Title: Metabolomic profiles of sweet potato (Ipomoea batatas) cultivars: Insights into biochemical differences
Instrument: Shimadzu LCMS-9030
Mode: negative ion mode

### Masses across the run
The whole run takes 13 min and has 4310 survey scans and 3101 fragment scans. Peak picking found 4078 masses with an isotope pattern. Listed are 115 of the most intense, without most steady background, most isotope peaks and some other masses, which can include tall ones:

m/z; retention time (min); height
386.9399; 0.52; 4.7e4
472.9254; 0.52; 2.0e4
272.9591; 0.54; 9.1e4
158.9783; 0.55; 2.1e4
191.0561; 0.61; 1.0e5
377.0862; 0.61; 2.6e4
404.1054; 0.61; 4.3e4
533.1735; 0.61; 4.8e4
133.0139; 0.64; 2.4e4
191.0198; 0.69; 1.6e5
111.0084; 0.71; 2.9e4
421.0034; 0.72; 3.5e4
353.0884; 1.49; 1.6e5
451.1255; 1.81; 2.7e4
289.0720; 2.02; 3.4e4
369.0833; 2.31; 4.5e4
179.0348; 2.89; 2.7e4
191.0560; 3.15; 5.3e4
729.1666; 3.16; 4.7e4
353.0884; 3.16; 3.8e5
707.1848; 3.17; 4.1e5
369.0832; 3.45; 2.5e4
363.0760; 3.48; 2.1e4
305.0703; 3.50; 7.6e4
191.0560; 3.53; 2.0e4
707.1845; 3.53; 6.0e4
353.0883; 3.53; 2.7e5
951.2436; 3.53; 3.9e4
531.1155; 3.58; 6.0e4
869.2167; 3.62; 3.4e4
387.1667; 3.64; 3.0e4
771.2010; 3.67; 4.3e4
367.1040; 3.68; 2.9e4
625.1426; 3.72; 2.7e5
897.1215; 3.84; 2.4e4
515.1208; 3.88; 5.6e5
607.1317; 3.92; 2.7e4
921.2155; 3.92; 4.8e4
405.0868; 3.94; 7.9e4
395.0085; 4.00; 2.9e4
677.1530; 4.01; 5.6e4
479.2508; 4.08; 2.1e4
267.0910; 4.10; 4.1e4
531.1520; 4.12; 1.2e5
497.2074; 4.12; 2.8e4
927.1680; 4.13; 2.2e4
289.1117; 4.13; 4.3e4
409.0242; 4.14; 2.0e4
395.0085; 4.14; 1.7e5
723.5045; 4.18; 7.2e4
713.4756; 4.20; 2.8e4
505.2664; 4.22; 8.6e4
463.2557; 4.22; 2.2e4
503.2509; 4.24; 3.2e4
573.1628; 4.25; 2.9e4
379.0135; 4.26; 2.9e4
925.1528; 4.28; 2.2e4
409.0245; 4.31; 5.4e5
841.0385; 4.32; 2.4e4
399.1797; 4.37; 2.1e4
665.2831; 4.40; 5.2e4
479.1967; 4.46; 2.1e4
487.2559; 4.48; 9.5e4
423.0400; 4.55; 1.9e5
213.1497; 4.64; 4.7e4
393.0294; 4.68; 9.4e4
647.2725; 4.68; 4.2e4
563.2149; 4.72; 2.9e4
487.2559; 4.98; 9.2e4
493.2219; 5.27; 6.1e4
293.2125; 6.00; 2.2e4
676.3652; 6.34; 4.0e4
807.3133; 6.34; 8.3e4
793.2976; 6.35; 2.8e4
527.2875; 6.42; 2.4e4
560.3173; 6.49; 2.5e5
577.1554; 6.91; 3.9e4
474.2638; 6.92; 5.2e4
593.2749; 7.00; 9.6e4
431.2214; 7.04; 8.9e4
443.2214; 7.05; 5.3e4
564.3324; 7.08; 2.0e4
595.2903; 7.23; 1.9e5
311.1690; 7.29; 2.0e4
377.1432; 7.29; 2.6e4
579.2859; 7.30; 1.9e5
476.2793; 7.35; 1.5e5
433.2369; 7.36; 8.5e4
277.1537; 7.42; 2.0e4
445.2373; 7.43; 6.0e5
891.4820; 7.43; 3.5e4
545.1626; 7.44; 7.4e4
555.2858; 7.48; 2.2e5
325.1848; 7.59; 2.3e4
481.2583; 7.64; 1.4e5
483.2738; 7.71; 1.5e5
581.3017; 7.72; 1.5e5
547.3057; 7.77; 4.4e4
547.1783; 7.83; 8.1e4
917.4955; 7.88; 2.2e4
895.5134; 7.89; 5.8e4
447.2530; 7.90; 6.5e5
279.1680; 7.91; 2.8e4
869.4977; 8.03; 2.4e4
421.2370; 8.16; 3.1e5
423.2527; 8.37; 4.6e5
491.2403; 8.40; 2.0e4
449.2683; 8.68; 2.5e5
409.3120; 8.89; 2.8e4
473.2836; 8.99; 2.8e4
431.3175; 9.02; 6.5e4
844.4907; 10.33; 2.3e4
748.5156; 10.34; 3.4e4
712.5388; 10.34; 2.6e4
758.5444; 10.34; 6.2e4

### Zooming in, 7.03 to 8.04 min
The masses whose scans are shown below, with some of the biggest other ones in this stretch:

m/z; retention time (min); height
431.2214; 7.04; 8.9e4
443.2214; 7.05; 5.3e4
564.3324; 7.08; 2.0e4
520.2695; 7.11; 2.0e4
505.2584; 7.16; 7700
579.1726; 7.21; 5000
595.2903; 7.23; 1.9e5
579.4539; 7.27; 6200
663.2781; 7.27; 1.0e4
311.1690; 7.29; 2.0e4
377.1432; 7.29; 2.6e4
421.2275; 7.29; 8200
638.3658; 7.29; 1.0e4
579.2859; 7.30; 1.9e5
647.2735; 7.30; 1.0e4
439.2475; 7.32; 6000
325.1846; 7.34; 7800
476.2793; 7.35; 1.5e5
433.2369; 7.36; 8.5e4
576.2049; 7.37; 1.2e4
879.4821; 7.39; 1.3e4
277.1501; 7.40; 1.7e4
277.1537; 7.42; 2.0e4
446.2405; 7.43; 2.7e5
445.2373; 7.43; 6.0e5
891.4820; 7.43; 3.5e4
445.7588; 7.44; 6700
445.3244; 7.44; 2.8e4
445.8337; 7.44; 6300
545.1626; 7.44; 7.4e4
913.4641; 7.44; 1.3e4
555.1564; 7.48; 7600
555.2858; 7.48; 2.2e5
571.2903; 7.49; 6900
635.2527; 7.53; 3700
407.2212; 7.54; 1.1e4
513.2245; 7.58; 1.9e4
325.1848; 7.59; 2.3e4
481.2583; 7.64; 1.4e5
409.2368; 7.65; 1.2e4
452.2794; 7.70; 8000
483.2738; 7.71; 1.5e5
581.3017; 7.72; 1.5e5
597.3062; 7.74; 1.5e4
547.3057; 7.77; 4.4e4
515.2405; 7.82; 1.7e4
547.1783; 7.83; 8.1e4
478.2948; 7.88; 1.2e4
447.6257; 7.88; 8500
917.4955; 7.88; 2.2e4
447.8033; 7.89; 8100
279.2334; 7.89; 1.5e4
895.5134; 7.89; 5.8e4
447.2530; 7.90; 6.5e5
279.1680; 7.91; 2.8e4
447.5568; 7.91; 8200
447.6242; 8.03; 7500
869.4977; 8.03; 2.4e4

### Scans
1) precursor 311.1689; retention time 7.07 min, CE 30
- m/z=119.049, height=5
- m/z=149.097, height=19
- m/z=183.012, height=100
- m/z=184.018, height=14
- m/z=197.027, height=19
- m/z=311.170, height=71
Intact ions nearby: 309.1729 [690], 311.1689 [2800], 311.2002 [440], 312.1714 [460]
Candidate ion formulas, none certain: C17H27O3S-, score 0.16. Fragments with one fitting formula: 149.097 C10H13O-.

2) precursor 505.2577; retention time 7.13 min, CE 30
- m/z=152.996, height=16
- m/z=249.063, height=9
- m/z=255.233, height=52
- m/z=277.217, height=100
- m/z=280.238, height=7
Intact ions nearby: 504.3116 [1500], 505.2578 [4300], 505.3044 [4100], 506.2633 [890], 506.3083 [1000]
A weak lead: LPG 18:3, C24H43O9P, [M-H]-.

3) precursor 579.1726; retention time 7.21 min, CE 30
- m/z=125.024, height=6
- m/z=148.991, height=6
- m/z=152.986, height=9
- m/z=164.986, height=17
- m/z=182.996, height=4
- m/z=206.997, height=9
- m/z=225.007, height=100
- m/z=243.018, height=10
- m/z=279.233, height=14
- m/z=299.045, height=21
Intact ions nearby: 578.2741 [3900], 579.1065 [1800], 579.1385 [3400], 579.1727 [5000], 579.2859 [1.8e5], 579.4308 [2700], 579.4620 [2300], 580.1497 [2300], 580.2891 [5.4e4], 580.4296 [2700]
Candidate ion formulas, none certain: C31H31O9S-, score 0.09. Fragments with one fitting formula: 125.024 C6H5O3-. The spectrum may be mixed.

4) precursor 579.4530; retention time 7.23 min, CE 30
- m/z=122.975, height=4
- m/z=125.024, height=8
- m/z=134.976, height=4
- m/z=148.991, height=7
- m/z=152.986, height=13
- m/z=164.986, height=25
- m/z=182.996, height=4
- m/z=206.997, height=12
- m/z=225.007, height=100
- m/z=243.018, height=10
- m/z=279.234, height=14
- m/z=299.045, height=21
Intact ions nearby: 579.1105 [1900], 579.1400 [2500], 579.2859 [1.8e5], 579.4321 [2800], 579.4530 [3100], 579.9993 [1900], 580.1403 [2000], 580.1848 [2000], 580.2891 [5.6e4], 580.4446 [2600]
Candidate ion formulas, none certain: C30H64N2O6P-, score 0.13. Fragments with one fitting formula: 125.024 C6H5O3-. The spectrum may be mixed.

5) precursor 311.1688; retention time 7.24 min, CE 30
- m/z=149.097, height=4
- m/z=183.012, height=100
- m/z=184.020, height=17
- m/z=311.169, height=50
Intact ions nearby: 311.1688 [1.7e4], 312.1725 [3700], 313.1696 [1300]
Likely formula C17H28O3S ([M-H]-, ion C17H27O3S-). Class: Benzene and substituted derivatives.
Ranked candidates for C17H28O3S [M-H]-: 4-undecan-3-ylbenzenesulfonic acid, CCCCCCCCC(CC)c1ccc(S(=O)(=O)O)cc1 (13%); 4-undecan-6-ylbenzenesulfonic acid, CCCCCC(CCCCC)c1ccc(S(=O)(=O)O)cc1 (11%); C11-LAS, CCCCCCC(CCCC)c1ccc(S(=O)(=O)O)cc1 (7%); 4-undecan-2-ylbenzenesulfonic acid, CCCCCCCCCC(C)c1ccc(S(=O)(=O)O)cc1 (7%); other (62%)

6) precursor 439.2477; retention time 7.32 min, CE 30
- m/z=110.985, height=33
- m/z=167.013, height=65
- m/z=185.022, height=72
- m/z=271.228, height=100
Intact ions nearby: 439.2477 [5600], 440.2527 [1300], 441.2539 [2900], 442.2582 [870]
Composition C20H40O8P-; not identified further. This ion alone may not settle the call.

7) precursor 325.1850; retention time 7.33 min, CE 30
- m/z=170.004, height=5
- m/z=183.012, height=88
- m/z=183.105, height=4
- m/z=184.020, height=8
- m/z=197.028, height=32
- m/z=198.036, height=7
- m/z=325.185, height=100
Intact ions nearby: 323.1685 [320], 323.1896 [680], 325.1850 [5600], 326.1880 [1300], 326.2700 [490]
[M-H]- of C18H30O3S; a weak lead is 4-dodecan-6-ylbenzenesulfonic acid, CCCCCCC(CCCCC)c1ccc(S(=O)(=O)O)cc1 or something close to it. Class: Benzene and substituted derivatives.

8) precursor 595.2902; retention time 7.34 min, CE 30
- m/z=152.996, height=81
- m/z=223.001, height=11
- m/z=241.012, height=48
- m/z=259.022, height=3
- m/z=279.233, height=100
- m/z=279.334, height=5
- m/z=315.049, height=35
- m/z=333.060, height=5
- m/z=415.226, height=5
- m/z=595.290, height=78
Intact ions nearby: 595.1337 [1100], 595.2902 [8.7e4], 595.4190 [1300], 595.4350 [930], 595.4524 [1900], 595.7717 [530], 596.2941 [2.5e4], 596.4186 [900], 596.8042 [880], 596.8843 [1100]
Level 3: LPI 18:2 | C27H49O12P | [M-H]-. Double-bond position and branching are not determined.

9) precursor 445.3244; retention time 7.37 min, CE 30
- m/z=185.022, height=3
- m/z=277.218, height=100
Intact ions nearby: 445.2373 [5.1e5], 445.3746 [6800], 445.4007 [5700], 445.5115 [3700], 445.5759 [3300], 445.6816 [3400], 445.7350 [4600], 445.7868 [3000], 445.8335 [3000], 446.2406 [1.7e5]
Candidate ion formulas, none certain: C28H46O2P-, score 0.08. The spectrum may be mixed.

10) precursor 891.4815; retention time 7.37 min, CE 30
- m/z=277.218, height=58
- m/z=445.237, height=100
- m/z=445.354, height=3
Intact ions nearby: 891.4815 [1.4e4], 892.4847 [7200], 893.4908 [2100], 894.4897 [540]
Composition C44H77O14P2-; not identified further. Class: Glycerophospholipids. This ion alone may not settle the call.

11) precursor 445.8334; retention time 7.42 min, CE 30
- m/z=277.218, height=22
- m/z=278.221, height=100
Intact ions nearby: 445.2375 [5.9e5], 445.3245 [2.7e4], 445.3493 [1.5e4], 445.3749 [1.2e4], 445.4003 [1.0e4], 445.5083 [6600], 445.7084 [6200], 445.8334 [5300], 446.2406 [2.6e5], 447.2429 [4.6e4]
Likely multiply charged ion. This ion alone may not settle the call. The spectrum may be mixed.

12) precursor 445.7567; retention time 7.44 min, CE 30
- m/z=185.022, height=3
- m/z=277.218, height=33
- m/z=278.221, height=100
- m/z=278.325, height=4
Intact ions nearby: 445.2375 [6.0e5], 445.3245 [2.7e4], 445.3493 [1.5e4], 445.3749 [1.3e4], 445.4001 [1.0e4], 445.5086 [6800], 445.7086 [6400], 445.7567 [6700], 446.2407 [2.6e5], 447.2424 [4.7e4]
Likely multiply charged ion. This ion alone may not settle the call. The spectrum may be mixed.

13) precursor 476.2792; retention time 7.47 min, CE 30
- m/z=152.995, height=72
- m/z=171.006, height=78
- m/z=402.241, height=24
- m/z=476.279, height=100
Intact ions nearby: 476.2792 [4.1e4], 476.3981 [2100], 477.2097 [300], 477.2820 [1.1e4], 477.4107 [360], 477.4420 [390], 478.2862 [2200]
Composition C23H43NO7P-; not identified further. Class: Glycerophospholipids.

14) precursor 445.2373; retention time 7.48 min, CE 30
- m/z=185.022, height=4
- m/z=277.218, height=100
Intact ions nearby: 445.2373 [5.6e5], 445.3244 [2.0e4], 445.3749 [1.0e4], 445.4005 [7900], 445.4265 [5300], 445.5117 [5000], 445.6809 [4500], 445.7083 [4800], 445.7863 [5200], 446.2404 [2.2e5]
Likely formula C22H39O7P ([M-H]-, ion C22H38O7P-). Class: Glycerophospholipids.
Ranked candidates for C22H39O7P [M-H]-: CCC=CCC=CCC=CCCCCCCCC(=O)OCC(O)COP(=O)(O)OC (in silico) (13%); CCC=CCC=CCC=CCCCCCCCC(=O)OC(CO)COP(=O)(O)OC (in silico) (4%); other (83%)

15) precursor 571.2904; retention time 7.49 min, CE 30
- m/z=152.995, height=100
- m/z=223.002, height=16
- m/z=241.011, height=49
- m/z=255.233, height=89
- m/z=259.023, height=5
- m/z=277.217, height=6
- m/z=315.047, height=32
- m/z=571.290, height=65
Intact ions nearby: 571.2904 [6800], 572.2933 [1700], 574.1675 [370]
lysophosphatidylinositol; LPI 16:0; C25H49O12P; [M-H]-.

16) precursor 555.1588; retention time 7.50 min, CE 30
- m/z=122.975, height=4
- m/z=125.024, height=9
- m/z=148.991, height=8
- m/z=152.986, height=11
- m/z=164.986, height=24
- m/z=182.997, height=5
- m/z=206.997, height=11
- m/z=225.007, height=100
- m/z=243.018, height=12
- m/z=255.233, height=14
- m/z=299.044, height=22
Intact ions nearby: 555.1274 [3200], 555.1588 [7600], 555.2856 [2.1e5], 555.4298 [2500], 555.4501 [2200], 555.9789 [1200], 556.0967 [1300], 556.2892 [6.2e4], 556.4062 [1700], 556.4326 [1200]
Candidate ion formulas, none certain: C22H35O12S2-, score 0.93. Fragments with one fitting formula: 125.024 C6H5O3-. The spectrum may be mixed.

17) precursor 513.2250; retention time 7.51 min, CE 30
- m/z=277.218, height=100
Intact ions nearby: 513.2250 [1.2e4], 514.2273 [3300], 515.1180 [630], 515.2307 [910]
Likely formula C22H39O7P ([M-H+HCOONa]-, ion C23H39NaO9P-). Class: Glycerophospholipids. This ion alone may not settle the call.

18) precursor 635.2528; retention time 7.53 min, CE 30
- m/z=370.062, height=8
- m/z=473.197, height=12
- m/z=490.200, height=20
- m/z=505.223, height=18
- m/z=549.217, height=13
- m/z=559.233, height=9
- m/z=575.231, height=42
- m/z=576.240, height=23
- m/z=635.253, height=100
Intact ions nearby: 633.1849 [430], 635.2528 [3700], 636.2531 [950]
Candidate ion formulas, none certain: C36H35N4O7-, score 0.23. Mass differences fit C6H10O5 to 473.197.

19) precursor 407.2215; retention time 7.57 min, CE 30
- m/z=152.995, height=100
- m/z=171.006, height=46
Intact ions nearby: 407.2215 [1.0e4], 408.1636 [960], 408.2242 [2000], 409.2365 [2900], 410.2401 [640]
Likely the lipid LPA 16:1 (C19H37O7P, [M-H]-).

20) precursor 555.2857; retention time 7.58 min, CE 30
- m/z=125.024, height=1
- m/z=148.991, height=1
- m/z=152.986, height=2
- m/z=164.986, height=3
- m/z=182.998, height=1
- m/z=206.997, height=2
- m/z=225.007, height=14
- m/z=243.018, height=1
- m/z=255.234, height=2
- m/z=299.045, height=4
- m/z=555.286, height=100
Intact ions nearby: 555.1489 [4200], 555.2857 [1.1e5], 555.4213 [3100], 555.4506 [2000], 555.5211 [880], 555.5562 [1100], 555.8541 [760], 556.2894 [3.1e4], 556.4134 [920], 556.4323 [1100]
Composition C25H47O11S-; not identified further. Class: Glycerolipids.

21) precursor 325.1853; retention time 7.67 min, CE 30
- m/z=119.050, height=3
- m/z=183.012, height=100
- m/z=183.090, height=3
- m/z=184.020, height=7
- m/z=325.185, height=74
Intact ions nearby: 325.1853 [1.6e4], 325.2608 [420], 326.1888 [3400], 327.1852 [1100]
Likely formula C18H30O3S ([M-H]-, ion C18H29O3S-). Class: Benzene and substituted derivatives.
Ranked candidates for C18H30O3S [M-H]-: 4-dodecan-6-ylbenzenesulfonic acid, CCCCCCC(CCCCC)c1ccc(S(=O)(=O)O)cc1 (24%); 4-dodecan-3-ylbenzenesulfonic acid, CCCCCCCCCC(CC)c1ccc(S(=O)(=O)O)cc1 (13%); 4-dodecan-5-ylbenzenesulfonic acid, CCCCCCCC(CCCC)c1ccc(S(=O)(=O)O)cc1 (11%); Dodecylbenzenesulfonic acid, CCCCCCCCCCCCc1ccc(S(=O)(=O)O)cc1 (5%); 4-dodecan-4-ylbenzenesulfonic acid, CCCCCCCCC(CCC)c1ccc(S(=O)(=O)O)cc1 (4%); other (43%)

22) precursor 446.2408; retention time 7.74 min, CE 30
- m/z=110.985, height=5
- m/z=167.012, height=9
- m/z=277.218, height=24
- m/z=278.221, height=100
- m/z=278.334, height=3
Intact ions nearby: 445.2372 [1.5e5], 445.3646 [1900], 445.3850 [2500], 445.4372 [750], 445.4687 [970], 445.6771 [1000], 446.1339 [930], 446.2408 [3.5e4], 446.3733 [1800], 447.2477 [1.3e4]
Composition C22H38O7P-; not identified further. What was isolated is the M+1 isotope of that ion.

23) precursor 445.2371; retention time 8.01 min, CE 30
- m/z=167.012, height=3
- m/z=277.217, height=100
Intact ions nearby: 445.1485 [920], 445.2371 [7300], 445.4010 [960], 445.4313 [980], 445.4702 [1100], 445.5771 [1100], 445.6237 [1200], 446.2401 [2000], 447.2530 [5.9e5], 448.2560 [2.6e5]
Tentative composition C22H38O7P-. The spectrum may be mixed.

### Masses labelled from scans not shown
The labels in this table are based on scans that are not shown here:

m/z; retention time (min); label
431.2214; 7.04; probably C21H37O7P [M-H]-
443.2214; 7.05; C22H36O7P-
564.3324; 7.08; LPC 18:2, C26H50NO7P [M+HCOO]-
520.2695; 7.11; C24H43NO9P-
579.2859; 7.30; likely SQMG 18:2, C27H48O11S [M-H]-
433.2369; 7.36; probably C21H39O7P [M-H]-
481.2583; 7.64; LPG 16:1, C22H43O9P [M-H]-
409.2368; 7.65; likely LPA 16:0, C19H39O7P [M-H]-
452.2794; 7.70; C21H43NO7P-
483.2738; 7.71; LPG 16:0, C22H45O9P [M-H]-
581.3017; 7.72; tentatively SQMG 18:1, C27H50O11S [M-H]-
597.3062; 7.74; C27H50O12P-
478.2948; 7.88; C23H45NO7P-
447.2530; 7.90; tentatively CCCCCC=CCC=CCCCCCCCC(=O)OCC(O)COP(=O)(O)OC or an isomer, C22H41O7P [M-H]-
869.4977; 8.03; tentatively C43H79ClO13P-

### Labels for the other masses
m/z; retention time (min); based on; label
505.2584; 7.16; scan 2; tentatively LPG 18:3, C24H43O9P [M-H]-
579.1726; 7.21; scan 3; not assigned
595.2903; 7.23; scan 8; LPI 18:2, C27H49O12P [M-H]-
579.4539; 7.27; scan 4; not assigned
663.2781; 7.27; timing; probably [M-H+HCOONa]- of the molecule that gives 595.2903 (LPI 18:2)
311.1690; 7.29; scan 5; probably C17H28O3S [M-H]-
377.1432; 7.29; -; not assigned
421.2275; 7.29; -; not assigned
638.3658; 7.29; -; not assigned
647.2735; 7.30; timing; probably [M-H+HCOONa]- of the molecule that gives 579.2859 (likely SQMG 18:2)
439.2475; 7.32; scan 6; probably C20H40O8P-
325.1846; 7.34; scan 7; tentatively 4-dodecan-6-ylbenzenesulfonic acid or an isomer, C18H30O3S [M-H]-, usually a lab contaminant
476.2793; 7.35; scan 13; C23H43NO7P-
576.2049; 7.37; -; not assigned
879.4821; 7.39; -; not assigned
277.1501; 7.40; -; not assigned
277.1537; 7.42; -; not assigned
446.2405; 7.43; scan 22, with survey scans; probably an isotope peak of 445.2373
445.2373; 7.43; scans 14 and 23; probably C22H39O7P [M-H]-
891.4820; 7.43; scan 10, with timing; probably [2M-H]- of the molecule that gives 445.2373 (C22H39O7P)
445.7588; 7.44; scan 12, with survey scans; probably an isotope peak of 445.4259
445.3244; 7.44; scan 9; not assigned
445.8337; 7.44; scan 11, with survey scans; probably an isotope peak of 445.3244
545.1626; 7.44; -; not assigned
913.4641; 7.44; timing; probably [2M+Na-2H]- of the molecule that gives 445.2373 (C22H39O7P)
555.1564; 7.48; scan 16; not assigned
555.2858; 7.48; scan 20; C25H47O11S-
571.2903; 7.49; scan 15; LPI 16:0, C25H49O12P [M-H]-
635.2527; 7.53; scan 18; not assigned
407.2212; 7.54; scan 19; likely LPA 16:1, C19H37O7P [M-H]-
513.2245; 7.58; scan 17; probably C22H39O7P [M-H+HCOONa]-
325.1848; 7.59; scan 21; probably C18H30O3S [M-H]-
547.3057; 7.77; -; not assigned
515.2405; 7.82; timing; probably [M-H+HCOONa]- of the molecule that gives 447.2530 (tentatively CCCCCC=CCC=CCCCCCCCC(=O)OCC(O)COP(=O)(O)OC or an isomer)
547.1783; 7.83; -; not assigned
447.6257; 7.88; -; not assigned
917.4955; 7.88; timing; probably [2M+Na-2H]- of the molecule that gives 447.2530 (tentatively CCCCCC=CCC=CCCCCCCCC(=O)OCC(O)COP(=O)(O)OC or an isomer)
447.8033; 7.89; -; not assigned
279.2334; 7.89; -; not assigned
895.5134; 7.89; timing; probably [2M-H]- of the molecule that gives 447.2530 (tentatively CCCCCC=CCC=CCCCCCCCC(=O)OCC(O)COP(=O)(O)OC or an isomer)
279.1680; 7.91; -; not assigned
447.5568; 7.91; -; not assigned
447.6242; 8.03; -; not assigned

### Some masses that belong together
- At 7.23 min, 2 masses probably come from one molecule, LPI 18:2 (C27H49O12P): 595.2903 [M-H]- and 663.2781 [M-H+HCOONa]-.
- At 7.30 min, 2 masses probably come from one molecule, likely SQMG 18:2 (C27H48O11S): 579.2859 [M-H]- and 647.2735 [M-H+HCOONa]-.
- At 7.43 min, 3 masses probably come from one molecule, C22H39O7P: 445.2373 [M-H]-, 891.4820 [2M-H]- and 913.4641 [2M+Na-2H]-.
- At 7.90 min, 4 masses probably come from one molecule, tentatively CCCCCC=CCC=CCCCCCCCC(=O)OCC(O)COP(=O)(O)OC or an isomer (C22H41O7P): 447.2530 [M-H]-, 515.2405 [M-H+HCOONa]-, 895.5134 [2M-H]- and 917.4955 [2M+Na-2H]-.